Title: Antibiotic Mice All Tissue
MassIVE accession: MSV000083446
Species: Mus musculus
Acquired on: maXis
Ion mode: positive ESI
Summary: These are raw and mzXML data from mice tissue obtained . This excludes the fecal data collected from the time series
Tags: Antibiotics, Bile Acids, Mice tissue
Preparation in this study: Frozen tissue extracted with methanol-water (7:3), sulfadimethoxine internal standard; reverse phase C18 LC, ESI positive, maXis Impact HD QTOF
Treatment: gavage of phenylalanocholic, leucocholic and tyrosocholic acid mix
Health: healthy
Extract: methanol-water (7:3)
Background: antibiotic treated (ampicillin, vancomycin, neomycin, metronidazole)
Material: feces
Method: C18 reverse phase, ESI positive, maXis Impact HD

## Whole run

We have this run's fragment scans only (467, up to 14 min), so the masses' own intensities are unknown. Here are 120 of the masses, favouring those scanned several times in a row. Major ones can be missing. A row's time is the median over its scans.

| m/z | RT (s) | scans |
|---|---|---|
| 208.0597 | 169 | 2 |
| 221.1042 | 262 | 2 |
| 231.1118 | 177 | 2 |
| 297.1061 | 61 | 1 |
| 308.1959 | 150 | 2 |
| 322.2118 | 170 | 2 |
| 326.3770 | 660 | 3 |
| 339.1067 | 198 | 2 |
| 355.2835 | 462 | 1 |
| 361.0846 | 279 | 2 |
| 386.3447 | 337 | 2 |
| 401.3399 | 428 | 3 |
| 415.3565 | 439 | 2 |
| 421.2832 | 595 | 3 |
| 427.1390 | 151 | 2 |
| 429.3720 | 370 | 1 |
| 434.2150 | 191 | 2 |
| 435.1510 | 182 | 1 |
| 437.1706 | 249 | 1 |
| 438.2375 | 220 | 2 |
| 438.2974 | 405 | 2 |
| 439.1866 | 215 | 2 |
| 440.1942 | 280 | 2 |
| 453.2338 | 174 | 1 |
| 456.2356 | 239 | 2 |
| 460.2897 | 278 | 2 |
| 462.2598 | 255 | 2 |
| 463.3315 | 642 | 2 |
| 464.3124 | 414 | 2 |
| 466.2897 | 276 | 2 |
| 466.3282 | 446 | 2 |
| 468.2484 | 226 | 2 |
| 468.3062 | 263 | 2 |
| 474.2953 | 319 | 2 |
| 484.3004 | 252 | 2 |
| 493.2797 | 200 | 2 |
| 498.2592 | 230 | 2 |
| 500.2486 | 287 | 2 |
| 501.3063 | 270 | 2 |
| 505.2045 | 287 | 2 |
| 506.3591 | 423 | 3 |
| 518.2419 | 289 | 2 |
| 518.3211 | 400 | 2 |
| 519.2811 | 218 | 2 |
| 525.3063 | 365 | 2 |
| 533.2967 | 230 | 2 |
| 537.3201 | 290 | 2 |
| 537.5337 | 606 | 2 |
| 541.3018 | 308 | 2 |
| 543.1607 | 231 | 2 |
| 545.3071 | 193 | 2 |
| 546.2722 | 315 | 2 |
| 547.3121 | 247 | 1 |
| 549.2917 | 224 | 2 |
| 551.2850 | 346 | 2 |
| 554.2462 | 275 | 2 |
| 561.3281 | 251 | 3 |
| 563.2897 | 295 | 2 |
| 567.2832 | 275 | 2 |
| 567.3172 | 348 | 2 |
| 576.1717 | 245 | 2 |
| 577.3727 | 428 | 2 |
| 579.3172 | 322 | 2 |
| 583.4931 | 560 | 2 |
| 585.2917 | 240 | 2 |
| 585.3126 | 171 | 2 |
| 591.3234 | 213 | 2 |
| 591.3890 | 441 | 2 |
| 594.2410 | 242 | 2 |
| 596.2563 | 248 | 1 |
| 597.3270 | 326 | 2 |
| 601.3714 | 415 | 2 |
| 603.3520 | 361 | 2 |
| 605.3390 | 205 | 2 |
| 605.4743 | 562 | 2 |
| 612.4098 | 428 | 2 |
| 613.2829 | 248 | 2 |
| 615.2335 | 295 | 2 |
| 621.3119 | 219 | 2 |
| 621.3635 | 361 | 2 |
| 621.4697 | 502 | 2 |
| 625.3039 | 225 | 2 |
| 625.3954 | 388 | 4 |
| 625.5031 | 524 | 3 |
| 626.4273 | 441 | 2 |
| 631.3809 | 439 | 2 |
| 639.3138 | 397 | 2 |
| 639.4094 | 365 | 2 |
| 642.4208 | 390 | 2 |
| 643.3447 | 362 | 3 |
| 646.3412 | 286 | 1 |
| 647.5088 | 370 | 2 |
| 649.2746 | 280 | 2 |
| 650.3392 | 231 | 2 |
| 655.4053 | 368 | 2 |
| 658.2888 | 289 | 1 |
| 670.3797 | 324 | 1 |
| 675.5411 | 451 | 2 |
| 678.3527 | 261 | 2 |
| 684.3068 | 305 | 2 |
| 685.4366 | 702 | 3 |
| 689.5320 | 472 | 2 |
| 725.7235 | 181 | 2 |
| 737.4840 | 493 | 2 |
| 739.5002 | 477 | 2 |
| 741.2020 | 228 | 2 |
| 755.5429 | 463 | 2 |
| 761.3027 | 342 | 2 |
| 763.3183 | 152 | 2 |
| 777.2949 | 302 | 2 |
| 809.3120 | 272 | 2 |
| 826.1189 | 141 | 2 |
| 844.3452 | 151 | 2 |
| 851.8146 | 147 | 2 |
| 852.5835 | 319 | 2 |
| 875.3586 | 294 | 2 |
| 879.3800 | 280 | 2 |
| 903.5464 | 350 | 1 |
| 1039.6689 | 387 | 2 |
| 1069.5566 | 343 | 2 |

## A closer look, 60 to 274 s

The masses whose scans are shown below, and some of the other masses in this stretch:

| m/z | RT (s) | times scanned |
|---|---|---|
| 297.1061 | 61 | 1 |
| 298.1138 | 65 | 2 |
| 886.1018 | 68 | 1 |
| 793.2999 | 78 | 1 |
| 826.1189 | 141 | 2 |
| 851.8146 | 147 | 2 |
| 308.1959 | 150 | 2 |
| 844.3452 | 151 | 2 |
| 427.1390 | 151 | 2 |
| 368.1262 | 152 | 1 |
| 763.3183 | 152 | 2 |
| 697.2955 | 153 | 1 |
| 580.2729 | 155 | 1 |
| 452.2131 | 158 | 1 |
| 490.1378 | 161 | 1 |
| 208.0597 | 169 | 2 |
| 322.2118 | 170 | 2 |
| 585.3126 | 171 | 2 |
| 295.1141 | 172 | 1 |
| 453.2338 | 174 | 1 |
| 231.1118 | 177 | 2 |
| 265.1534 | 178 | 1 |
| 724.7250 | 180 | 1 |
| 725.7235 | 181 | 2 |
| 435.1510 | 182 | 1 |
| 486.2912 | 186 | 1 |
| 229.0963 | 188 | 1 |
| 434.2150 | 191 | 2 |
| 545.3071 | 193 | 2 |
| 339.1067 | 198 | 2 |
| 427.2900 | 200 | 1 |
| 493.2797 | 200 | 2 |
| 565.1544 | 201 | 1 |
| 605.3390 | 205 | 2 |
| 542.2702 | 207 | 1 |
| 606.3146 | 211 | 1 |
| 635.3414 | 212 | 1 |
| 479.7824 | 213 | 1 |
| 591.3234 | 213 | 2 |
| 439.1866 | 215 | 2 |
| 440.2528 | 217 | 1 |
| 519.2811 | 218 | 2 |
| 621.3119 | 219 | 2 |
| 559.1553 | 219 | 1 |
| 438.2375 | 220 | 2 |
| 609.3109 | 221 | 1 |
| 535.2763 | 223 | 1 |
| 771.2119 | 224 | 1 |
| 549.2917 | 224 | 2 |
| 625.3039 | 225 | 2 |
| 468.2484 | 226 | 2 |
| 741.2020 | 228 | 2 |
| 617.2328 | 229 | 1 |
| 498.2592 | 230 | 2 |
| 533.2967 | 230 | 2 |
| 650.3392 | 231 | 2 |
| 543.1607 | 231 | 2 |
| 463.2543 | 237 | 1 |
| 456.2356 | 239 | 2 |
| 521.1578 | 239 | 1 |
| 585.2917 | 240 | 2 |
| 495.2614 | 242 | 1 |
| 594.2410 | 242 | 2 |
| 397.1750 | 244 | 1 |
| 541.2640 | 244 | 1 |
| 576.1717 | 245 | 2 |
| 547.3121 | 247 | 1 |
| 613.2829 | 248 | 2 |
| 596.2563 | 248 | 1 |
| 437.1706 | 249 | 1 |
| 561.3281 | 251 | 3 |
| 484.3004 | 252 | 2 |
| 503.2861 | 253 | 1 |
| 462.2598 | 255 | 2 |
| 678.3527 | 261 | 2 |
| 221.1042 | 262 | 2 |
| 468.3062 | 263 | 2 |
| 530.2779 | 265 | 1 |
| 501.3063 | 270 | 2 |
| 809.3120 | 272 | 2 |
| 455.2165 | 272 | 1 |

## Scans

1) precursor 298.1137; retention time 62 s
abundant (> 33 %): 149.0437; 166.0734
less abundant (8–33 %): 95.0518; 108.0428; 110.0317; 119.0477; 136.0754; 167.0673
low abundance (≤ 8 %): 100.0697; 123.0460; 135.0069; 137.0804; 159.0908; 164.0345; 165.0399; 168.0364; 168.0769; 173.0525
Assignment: Ion formula C11H16N5O5+; adduct and structure open. Likely class: Purine nucleosides.
Assigned peaks: 166.0734: C8H10N2O2+•; 165.0399: C6H5N4O2+ (loss of C5H11NO3); 164.0345: C8H6NO3+ (loss of C3H10N4O2); 159.0908: C10H11N2+ (loss of CH5N3O5); 149.0437: C5H9O5+ (loss of C6H7N5); 136.0754: C8H10NO+ (loss of C3H6N4O4); 119.0477: C6H5N3+•; 108.0428: C4H4N4+•

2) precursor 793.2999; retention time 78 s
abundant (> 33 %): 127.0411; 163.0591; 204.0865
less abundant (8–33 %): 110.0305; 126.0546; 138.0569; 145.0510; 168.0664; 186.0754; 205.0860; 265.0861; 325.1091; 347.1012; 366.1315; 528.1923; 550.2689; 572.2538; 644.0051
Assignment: Small ions: 145.0510 C7H5N4+, 126.0546 C6H8NO2+.

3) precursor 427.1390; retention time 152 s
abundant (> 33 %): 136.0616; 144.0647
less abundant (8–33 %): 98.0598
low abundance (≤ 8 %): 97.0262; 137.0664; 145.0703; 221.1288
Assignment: Likely formula C16H22N6O6S ([M+H]+, ion C16H23N6O6S+).
Assigned peaks: 221.1288: C12H17N2O2+; 144.0647: C6H10NO3+; 136.0616: C5H6N5+; 98.0598: C5H8NO+
Candidates for C16H22N6O6S [M+H]+, with the chance of each: CC(=O)NC(CCSCC1OC(n2cnc3c(N)ncnc32)C(O)C1O)C(=O)O (in silico) (0.21); not listed (0.79)

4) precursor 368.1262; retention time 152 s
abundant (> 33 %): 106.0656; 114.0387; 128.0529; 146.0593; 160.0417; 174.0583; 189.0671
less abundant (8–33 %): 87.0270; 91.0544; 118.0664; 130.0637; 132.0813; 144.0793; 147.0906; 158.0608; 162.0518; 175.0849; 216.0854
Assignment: Likely formula C16H21N3O5S ([M+H]+, ion C16H22N3O5S+). Likely class: Carboxylic acids and derivatives.
Assigned peaks: 216.0854: C9H14NO5+ (loss of C7H8N2S); 174.0583: C7H12NO2S+ (loss of C9H10N2O3); 160.0417: C6H10NO2S+; 147.0906: C9H11N2+; 146.0593: C9H8NO+; 132.0813: C9H10N+; 128.0529: C6H10NS+; 106.0656: C7H8N+; 91.0544: C7H7+; 87.0270: C4H7S+
Candidates for C16H21N3O5S [M+H]+, with the chance of each: CC1(C)SC(C(NC(=O)C(N)c2ccccc2)C(=O)O)NC1C(=O)O (0.48); not listed (0.52)

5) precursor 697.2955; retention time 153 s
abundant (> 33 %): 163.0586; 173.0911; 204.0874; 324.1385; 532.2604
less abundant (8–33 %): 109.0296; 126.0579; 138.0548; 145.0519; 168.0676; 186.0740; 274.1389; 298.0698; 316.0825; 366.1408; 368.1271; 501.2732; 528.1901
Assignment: Small ions: 173.0911 C7H13N2O3+, 138.0548 C7H8NO2+.

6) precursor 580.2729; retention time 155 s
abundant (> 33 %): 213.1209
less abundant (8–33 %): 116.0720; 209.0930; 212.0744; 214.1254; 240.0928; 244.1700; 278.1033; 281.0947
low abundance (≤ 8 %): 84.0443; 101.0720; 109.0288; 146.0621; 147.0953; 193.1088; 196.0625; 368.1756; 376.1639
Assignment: Small ions: 109.0288 C6H5O2+, 84.0443 C4H6NO+.

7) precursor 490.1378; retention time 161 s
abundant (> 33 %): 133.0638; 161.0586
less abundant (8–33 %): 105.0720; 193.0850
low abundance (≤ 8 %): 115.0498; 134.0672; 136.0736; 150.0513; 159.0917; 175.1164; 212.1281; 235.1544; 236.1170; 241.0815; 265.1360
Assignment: Formula candidates: C21H24N5O7S+, score 0.12. Small ions: 159.0917 C10H11N2+.

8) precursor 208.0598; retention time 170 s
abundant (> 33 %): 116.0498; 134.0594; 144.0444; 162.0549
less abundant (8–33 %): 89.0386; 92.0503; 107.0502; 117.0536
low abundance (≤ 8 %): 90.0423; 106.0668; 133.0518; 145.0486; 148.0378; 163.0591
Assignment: Likely formula C10H9NO4 ([M+H]+, ion C10H10NO4+).
Assigned peaks: 162.0549: C9H8NO2+ (loss of CH2O2); 144.0444: C9H6NO+ (loss of CH2O2 + H2O); 134.0594: C8H8NO+ (loss of C2H2O3); 116.0498: C8H6N+ (loss of C2H4O4); 92.0503: C6H6N+ (loss of C4H4O4); 89.0386: C7H5+ (loss of C3H5NO4)
Candidates for C10H9NO4 [M+H]+, with the chance of each: 2-(7-hydroxy-2-oxo-1,3-dihydroindol-3-yl)acetic acid, O=C(O)CC1C(=O)Nc2c(O)cccc21 (0.14); 2-(6-hydroxy-2-oxo-1,3-dihydroindol-3-yl)acetic acid, O=C(O)CC1C(=O)Nc2cc(O)ccc21 (0.05); 2-(5-hydroxy-2-oxo-1,3-dihydroindol-3-yl)acetic acid, O=C(O)CC1C(=O)Nc2ccc(O)cc21 (in silico) (0.03); not listed (0.78)

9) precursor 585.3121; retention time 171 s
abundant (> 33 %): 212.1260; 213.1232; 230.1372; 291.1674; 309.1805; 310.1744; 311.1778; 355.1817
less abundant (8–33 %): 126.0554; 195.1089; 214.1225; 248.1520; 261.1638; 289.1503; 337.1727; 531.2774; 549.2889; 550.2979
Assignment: Likely formula C27H44N4O10 ([M+H]+, ion C27H45N4O10+).
Assigned peaks: 550.2979: C27H42N4O8+•; 549.2889: C27H41N4O8+ (loss of 2 H2O); 531.2774: C24H41N3O10+•; 355.1817: C12H27N4O8+; 310.1744: C15H24N3O4+; 309.1805: C16H25N2O4+; 289.1503: C11H21N4O5+; 261.1638: C20H21+; 248.1520: C14H20N2O2+•; 214.1225: C14H16NO+; 213.1232: C10H17N2O3+; 212.1260: C9H16N4O2+•; 195.1089: C5H15N4O4+; 126.0554: C6H8NO2+
Candidates for C27H44N4O10 [M+H]+, with the chance of each: CC(C)CC(NCC(=O)C(O)C(O)C(O)CO)C(=O)N1CCCC1C(=O)N1CCCC1C(=O)N1CCCC1C(=O)O (in silico) (0.15); CCC(C)C(NCC(=O)C(O)C(O)C(O)CO)C(=O)N1CCCC1C(=O)N1CCCC1C(=O)N1CCCC1C(=O)O (in silico) (0.05); not listed (0.80)

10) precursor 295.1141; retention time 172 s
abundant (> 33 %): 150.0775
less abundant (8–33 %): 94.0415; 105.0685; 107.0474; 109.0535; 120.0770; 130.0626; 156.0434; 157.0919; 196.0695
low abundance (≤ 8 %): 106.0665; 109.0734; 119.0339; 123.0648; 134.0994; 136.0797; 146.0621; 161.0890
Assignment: Tentative composition C11H15N6O4+.
Assigned peaks: 150.0775: C6H8N5+ (loss of C5H7NO4); 123.0648: C4H11O4+ (loss of C7H4N6); 120.0770: C3H10N3O2+ (loss of C8H5N3O2); 119.0339: C4H7O4+ (loss of C7H8N6); 94.0415: C6H6O+•

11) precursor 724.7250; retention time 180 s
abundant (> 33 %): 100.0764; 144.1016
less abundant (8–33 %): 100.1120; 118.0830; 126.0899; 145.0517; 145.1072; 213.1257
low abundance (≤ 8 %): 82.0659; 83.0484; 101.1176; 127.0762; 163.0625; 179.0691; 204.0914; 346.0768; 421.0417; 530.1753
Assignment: Small ions: 144.1016 C7H14NO2+, 100.1120 C6H14N+.

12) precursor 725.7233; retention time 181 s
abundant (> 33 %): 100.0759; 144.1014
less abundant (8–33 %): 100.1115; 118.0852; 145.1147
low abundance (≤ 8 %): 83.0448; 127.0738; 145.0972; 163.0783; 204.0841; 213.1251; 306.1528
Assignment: Small ions: 145.0972 C6H13N2O2+, 144.1014 C7H14NO2+, 100.1115 C6H14N+, 100.0759 C5H10NO+.

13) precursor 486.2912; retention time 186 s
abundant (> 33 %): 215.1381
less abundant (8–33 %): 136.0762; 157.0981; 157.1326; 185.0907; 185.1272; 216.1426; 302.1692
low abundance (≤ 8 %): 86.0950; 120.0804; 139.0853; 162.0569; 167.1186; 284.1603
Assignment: Likely formula C22H39N5O7 ([M+H]+, ion C22H40N5O7+).
Assigned peaks: 284.1603: C13H22N3O4+; 215.1381: C10H19N2O3+; 185.0907: C6H11N5O2+•; 167.1186: C9H15N2O+; 157.1326: C8H17N2O+; 136.0762: C8H10NO+; 120.0804: C8H10N+
Candidates for C22H39N5O7 [M+H]+, with the chance of each: CC(C)CC(N)C(=O)NC(C)C(=O)NC(CO)C(=O)N1CCCC1C(=O)NC(C(=O)O)C(C)C (in silico) (0.09); CC(C)CC(NC(=O)C(C)N)C(=O)NC(CO)C(=O)N1CCCC1C(=O)NC(C(=O)O)C(C)C (in silico) (0.03); not listed (0.88)

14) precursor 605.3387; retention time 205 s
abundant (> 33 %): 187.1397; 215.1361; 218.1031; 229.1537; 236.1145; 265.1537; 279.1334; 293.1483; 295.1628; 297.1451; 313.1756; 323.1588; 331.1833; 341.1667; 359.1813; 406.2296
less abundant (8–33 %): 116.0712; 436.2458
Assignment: Likely formula C27H48N4O11 ([M+H]+, ion C27H49N4O11+). Likely class: Carboxylic acids and derivatives.
Assigned peaks: 436.2458: C24H36O7+•; 359.1813: C16H27N2O7+; 341.1667: C11H25N4O8+; 323.1588: C16H23N2O5+; 313.1756: C15H25N2O5+; 297.1451: C14H21N2O5+; 293.1483: C15H21N2O4+; 279.1334: C14H19N2O4+; 265.1537: C14H21N2O3+; 236.1145: C12H16N2O3+•; 229.1537: C11H21N2O3+; 116.0712: C5H10NO2+

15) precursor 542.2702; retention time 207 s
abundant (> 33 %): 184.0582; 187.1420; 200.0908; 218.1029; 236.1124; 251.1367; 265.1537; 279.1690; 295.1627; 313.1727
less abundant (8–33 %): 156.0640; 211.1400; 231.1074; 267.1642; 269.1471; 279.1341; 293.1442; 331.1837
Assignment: Likely formula C25H39N3O10 ([M+H]+, ion C25H40N3O10+).
Assigned peaks: 279.1690: C15H23N2O3+; 279.1341: C14H19N2O4+; 265.1537: C14H21N2O3+; 236.1124: C9H18NO6+; 218.1029: C9H16NO5+; 200.0908: C9H14NO4+
Candidates for C25H39N3O10 [M+H]+, with the chance of each: CC(C)CC(NC(=O)C(NCC(=O)C(O)C(O)C(O)CO)C(C)O)C(=O)NC(Cc1ccccc1)C(=O)O (in silico) (0.18); CCC(C)C(NC(=O)C(NCC(=O)C(O)C(O)C(O)CO)C(C)O)C(=O)NC(Cc1ccccc1)C(=O)O (in silico) (0.03); not listed (0.79)

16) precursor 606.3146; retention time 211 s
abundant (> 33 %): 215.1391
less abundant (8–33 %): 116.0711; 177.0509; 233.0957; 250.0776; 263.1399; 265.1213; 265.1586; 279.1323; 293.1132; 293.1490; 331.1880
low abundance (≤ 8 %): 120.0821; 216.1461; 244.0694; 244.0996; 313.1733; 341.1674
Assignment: Tentative composition C29H44N5O9+. A better scan would help confirm this.
Assigned peaks: 331.1880: C18H25N3O3+•; 293.1490: C15H21N2O4+; 293.1132: C14H17N2O5+; 265.1586: C19H21O+; 265.1213: C18H17O2+; 250.0776: C6H12N5O6+; 233.0957: C17H13O+; 216.1461: C8H18N5O2+; 215.1391: C10H19N2O3+; 177.0509: C5H9N2O5+; 116.0711: C5H10NO2+
Candidates for C29H43N5O9 [M+H]+, with the chance of each: CC(C)C(NC(=O)C1CCCN1C(=O)C(NC(=O)C(CCC(=O)O)NC(=O)C(N)Cc1ccc(O)cc1)C(C)C)C(=O)O (in silico) (0.11); not listed (0.89)

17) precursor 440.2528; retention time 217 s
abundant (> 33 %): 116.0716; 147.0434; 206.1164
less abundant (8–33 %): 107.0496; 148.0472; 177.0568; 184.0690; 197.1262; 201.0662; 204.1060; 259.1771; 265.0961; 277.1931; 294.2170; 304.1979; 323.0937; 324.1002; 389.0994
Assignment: Likely formula C25H33N3O4 ([M+H]+, ion C25H34N3O4+).
Assigned peaks: 294.2170: C16H28N3O2+ (loss of C9H6O2); 265.0961: C16H13N2O2+ (loss of C9H21NO2); 206.1164: C12H16NO2+; 201.0662: C11H9N2O2+; 147.0434: C9H7O2+; 107.0496: C7H7O+
Candidates for C25H33N3O4 [M+H]+, with the chance of each: O=C(C=Cc1ccc(O)cc1)NCCCCNCCCNC(=O)CCc1ccc(O)cc1 (in silico) (0.19); not listed (0.81)

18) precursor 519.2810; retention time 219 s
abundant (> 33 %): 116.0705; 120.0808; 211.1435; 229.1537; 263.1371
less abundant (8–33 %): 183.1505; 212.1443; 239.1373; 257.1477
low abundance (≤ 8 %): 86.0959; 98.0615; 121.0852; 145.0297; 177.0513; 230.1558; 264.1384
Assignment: Ion formula C26H39N4O7+; adduct and structure open.
Assigned peaks: 229.1537: C11H21N2O3+; 211.1435: C11H19N2O2+; 177.0513: C5H9N2O5+; 120.0808: C8H10N+; 116.0705: C5H10NO2+; 86.0959: C5H12N+

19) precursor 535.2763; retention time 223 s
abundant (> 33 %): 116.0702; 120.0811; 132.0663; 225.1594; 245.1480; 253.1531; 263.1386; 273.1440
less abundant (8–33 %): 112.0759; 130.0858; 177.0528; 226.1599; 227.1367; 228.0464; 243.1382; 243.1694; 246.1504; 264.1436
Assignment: Likely formula C26H38N4O8 ([M+H]+, ion C26H39N4O8+).
Assigned peaks: 273.1440: C12H21N2O5+; 263.1386: C14H19N2O3+; 243.1694: C12H23N2O3+; 243.1382: C16H19O2+; 228.0464: C4H10N3O8+; 225.1594: C12H21N2O2+; 177.0528: C8H7N3O2+•; 132.0663: C5H10NO3+; 130.0858: C6H12NO2+; 120.0811: C8H10N+; 116.0702: C5H10NO2+; 112.0759: C6H10NO+

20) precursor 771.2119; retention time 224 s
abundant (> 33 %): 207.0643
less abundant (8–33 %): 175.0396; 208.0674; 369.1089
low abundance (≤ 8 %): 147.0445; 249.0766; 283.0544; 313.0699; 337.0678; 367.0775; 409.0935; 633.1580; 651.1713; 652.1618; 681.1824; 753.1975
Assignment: Ion formula C37H39O18+; adduct and structure open.
Assigned peaks: 681.1824: C34H33O15+ (loss of C3H6O3); 651.1713: C33H31O14+ (loss of C4H8O4); 633.1580: C33H29O13+ (loss of C4H10O5); 313.0699: C17H13O6+; 207.0643: C11H11O4+; 175.0396: C10H7O3+; 147.0445: C9H7O2+

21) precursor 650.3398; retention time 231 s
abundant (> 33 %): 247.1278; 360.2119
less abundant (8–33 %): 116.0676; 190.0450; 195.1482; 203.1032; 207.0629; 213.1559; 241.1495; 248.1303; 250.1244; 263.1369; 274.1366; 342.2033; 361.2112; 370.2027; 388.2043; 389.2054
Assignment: Likely formula C31H47N5O10 ([M+H]+, ion C31H48N5O10+).
Assigned peaks: 388.2043: C12H30N5O9+; 361.2112: C20H29N2O4+; 360.2119: C16H30N3O6+; 247.1278: C10H19N2O5+; 241.1495: C7H21N4O5+; 207.0629: C9H9N3O3+•; 203.1032: C8H15N2O4+; 195.1482: C11H19N2O+; 190.0450: C5H8N3O5+

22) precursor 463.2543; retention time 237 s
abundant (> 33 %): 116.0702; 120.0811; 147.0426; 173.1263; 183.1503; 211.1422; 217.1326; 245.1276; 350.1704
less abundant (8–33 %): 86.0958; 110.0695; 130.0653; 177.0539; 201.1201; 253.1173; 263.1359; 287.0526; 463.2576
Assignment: Tentative composition C23H35N4O6+. Likely class: Polypeptides.
Assigned peaks: 463.2576: C23H35N4O6+ (precursor); 350.1704: C17H24N3O5+ (loss of C6H11NO); 253.1173: C12H17N2O4+; 245.1276: C14H17N2O2+; 217.1326: C13H17N2O+; 177.0539: C10H9O3+; 147.0426: C7H5N3O+•; 130.0653: C9H8N+; 120.0811: C8H10N+; 116.0702: C5H10NO2+; 86.0958: C5H12N+
Candidates for C23H34N4O6 [M+H]+, with the chance of each: CCC(C)C(NC(=O)C1CCCN1C(=O)C(N)Cc1ccccc1)C(=O)NC(CO)C(=O)O (0.14); CC(C)CC(N)C(=O)N1CCCC1C(=O)NC(Cc1ccccc1)C(=O)NC(CO)C(=O)O (in silico) (0.03); CCC(C)C(N)C(=O)N1CCCC1C(=O)NC(Cc1ccccc1)C(=O)NC(CO)C(=O)O (in silico) (0.03); not listed (0.80)

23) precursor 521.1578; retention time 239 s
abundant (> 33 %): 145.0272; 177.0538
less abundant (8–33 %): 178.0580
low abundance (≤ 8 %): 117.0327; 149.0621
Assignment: Ion formula C24H29N2O9S+; adduct and structure open.
Assigned peaks: 177.0538: C10H9O3+; 149.0621: C6H13O2S+; 117.0327: C8H5O+

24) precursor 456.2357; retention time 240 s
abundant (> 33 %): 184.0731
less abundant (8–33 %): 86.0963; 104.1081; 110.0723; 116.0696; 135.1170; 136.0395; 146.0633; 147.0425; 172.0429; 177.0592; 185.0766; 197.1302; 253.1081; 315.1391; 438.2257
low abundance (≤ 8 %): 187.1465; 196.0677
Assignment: A weak lead: LPC 11:1;O2, C19H38NO9P, [M+H]+.
Assigned peaks: 438.2257: C19H37NO8P+ (loss of H2O); 197.1302: C8H22O3P+; 184.0731: C5H15NO4P+; 136.0395: C7H6NO2+; 135.1170: C10H15+; 116.0696: C5H10NO2+; 86.0963: C5H12N+

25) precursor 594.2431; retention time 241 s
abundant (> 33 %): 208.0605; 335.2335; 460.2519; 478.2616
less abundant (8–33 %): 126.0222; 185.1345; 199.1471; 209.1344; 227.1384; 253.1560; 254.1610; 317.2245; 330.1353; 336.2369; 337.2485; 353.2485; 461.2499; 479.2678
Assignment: Unknown.

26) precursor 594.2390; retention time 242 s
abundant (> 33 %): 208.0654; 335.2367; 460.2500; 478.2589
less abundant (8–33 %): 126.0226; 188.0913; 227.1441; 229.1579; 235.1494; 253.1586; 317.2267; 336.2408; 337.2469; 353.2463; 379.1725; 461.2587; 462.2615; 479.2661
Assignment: Ion formula C26H44NO10S2+; adduct and structure open.
Assigned peaks: 479.2661: C23H43O8S+ (loss of C3HNO2S); 460.2500: C23H40O7S+•; 379.1725: C24H27O2S+; 353.2463: C24H33O2+; 335.2367: C24H31O+; 317.2267: C24H29+; 253.1586: C18H21O+; 229.1579: C16H21O+; 188.0913: C8H14NO4+; 126.0226: C2H8NO3S+

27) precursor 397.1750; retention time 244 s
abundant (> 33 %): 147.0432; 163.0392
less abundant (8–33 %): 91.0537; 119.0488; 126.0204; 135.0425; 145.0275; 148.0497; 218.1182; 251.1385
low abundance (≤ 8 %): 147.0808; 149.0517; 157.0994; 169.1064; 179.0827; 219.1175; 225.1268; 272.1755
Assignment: Likely formula C22H24N2O5 ([M+H]+, ion C22H25N2O5+). Likely class: Cinnamic acids and derivatives.
Assigned peaks: 251.1385: C13H19N2O3+ (loss of C9H6O2); 225.1268: C16H17O+ (loss of C6H8N2O4); 163.0392: C9H7O3+; 147.0808: C10H11O+; 147.0432: C9H7O2+; 145.0275: C9H5O2+; 119.0488: C8H7O+; 91.0537: C7H7+
Candidates for C22H24N2O5 [M+H]+, with the chance of each: O=C(C=Cc1ccc(O)cc1)NCCCCNC(=O)C=Cc1ccc(O)c(O)c1 (0.39); not listed (0.61)

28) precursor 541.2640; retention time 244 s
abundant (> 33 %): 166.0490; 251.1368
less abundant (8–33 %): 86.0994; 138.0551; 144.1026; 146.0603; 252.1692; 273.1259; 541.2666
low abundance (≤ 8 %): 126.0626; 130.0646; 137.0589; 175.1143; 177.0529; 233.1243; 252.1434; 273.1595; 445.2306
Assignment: Small ions: 138.0551 C7H8NO2+, 130.0646 C9H8N+.

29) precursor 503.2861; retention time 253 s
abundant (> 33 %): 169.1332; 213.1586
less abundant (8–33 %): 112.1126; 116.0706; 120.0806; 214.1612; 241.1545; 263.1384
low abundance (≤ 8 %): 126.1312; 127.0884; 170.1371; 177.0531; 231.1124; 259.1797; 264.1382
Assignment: Ion formula C26H39N4O6+; adduct and structure open.
Assigned peaks: 264.1382: C18H18NO+; 263.1384: C14H19N2O3+; 259.1797: C16H23N2O+; 241.1545: C12H21N2O3+; 231.1124: C13H15N2O2+; 213.1586: C11H21N2O2+; 169.1332: C9H17N2O+; 120.0806: C8H10N+; 116.0706: C5H10NO2+; 112.1126: C7H14N+

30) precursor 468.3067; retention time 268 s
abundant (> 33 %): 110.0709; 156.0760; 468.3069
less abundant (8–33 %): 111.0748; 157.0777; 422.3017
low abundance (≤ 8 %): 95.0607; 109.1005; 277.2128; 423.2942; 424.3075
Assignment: Likely formula C24H41N3O6 ([M+H]+, ion C24H42N3O6+).
Assigned peaks: 468.3069: C24H42N3O6+ (precursor); 422.3017: C23H40N3O4+ (loss of CH2O2); 277.2128: C13H29N2O4+ (loss of C11H13NO2); 156.0760: C6H10N3O2+; 110.0709: C5H8N3+; 109.1005: C8H13+; 95.0607: C5H7N2+

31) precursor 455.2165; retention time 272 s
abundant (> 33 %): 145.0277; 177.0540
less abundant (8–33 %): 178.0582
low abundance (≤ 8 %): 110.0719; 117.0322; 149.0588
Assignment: Likely formula C25H30N2O6 ([M+H]+, ion C25H31N2O6+).
Assigned peaks: 177.0540: C10H9O3+; 149.0588: C9H9O2+; 145.0277: C9H5O2+
Candidates for C25H30N2O6 [M+H]+, with the chance of each: COc1cc(C=CC(=O)NCCCCCNC(=O)C=Cc2ccc(O)c(OC)c2)ccc1O (in silico) (0.21); not listed (0.79)

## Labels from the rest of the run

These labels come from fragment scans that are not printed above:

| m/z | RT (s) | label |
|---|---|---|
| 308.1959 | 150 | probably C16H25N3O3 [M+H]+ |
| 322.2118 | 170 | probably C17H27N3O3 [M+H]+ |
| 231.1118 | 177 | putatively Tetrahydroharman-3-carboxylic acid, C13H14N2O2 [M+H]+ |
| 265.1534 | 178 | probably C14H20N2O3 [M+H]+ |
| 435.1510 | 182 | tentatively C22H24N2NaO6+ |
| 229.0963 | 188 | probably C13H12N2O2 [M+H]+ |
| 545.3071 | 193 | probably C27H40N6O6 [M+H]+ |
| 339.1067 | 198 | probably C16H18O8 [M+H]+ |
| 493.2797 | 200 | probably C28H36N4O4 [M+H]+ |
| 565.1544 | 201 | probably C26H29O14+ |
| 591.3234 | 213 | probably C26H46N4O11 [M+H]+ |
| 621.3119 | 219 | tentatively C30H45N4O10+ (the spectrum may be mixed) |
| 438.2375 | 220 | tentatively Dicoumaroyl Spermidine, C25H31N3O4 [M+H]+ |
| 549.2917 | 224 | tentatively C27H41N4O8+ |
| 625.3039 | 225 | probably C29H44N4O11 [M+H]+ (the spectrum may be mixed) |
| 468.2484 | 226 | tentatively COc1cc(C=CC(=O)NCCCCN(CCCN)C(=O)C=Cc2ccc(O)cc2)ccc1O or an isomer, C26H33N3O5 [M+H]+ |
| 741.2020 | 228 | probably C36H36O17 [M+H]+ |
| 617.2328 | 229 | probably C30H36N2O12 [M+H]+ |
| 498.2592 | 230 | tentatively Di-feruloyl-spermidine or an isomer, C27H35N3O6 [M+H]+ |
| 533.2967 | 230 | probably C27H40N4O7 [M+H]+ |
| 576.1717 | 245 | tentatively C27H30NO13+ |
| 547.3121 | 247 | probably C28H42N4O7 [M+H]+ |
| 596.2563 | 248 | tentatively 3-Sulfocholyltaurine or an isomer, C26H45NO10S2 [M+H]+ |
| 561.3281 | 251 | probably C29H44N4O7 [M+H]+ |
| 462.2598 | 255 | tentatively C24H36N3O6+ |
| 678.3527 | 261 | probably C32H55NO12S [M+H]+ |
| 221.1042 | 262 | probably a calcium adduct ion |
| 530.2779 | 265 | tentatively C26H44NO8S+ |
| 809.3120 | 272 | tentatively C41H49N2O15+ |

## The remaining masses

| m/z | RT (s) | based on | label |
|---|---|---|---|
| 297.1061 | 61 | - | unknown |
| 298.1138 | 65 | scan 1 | C11H16N5O5+ |
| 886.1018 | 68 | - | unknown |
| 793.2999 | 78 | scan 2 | unknown |
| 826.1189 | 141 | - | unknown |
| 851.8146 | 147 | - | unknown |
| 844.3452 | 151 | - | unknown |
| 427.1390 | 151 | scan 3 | probably C16H22N6O6S [M+H]+ |
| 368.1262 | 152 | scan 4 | probably C16H21N3O5S [M+H]+ |
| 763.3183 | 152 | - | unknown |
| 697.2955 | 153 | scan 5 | unknown |
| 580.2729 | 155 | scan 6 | unknown |
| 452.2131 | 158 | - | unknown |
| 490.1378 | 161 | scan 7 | unknown |
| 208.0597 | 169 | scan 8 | probably C10H9NO4 [M+H]+ |
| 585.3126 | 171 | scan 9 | probably C27H44N4O10 [M+H]+ |
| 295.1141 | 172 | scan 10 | tentatively C11H15N6O4+ |
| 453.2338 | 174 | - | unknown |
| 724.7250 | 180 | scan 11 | unknown |
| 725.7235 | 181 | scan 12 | unknown |
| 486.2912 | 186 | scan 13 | probably C22H39N5O7 [M+H]+ |
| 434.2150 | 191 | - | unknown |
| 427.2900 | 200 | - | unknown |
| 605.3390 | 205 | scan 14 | probably C27H48N4O11 [M+H]+ |
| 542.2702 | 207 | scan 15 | probably C25H39N3O10 [M+H]+ |
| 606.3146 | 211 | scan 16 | tentatively C29H44N5O9+ |
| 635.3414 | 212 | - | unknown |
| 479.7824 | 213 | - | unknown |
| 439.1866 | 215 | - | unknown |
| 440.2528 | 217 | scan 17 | probably C25H33N3O4 [M+H]+ |
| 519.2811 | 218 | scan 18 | C26H39N4O7+ |
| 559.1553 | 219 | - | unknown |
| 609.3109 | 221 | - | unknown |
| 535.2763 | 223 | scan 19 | probably C26H38N4O8 [M+H]+ |
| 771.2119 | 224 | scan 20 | C37H39O18+ |
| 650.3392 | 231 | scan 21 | probably C31H47N5O10 [M+H]+ |
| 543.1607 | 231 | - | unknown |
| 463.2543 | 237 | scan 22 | tentatively C23H35N4O6+ |
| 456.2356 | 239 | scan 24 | tentatively LPC 11:1;O2, C19H38NO9P [M+H]+ |
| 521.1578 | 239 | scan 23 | C24H29N2O9S+ |
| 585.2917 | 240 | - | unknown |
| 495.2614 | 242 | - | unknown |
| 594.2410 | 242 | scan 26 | C26H44NO10S2+ |
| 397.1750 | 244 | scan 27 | probably C22H24N2O5 [M+H]+ |
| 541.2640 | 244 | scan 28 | unknown |
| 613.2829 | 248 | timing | probably [M+NH4]+ of the molecule that gives 596.2563 (tentatively 3-Sulfocholyltaurine or an isomer) |
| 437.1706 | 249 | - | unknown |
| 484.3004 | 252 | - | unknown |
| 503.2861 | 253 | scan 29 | C26H39N4O6+ |
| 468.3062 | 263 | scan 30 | probably C24H41N3O6 [M+H]+ |
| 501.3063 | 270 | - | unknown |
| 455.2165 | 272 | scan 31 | probably C25H30N2O6 [M+H]+ |

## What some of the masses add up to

- At 248 s, 2 masses probably come from one molecule, tentatively 3-Sulfocholyltaurine or an isomer (C26H45NO10S2): 596.2563 [M+H]+ and 613.2829 [M+NH4]+.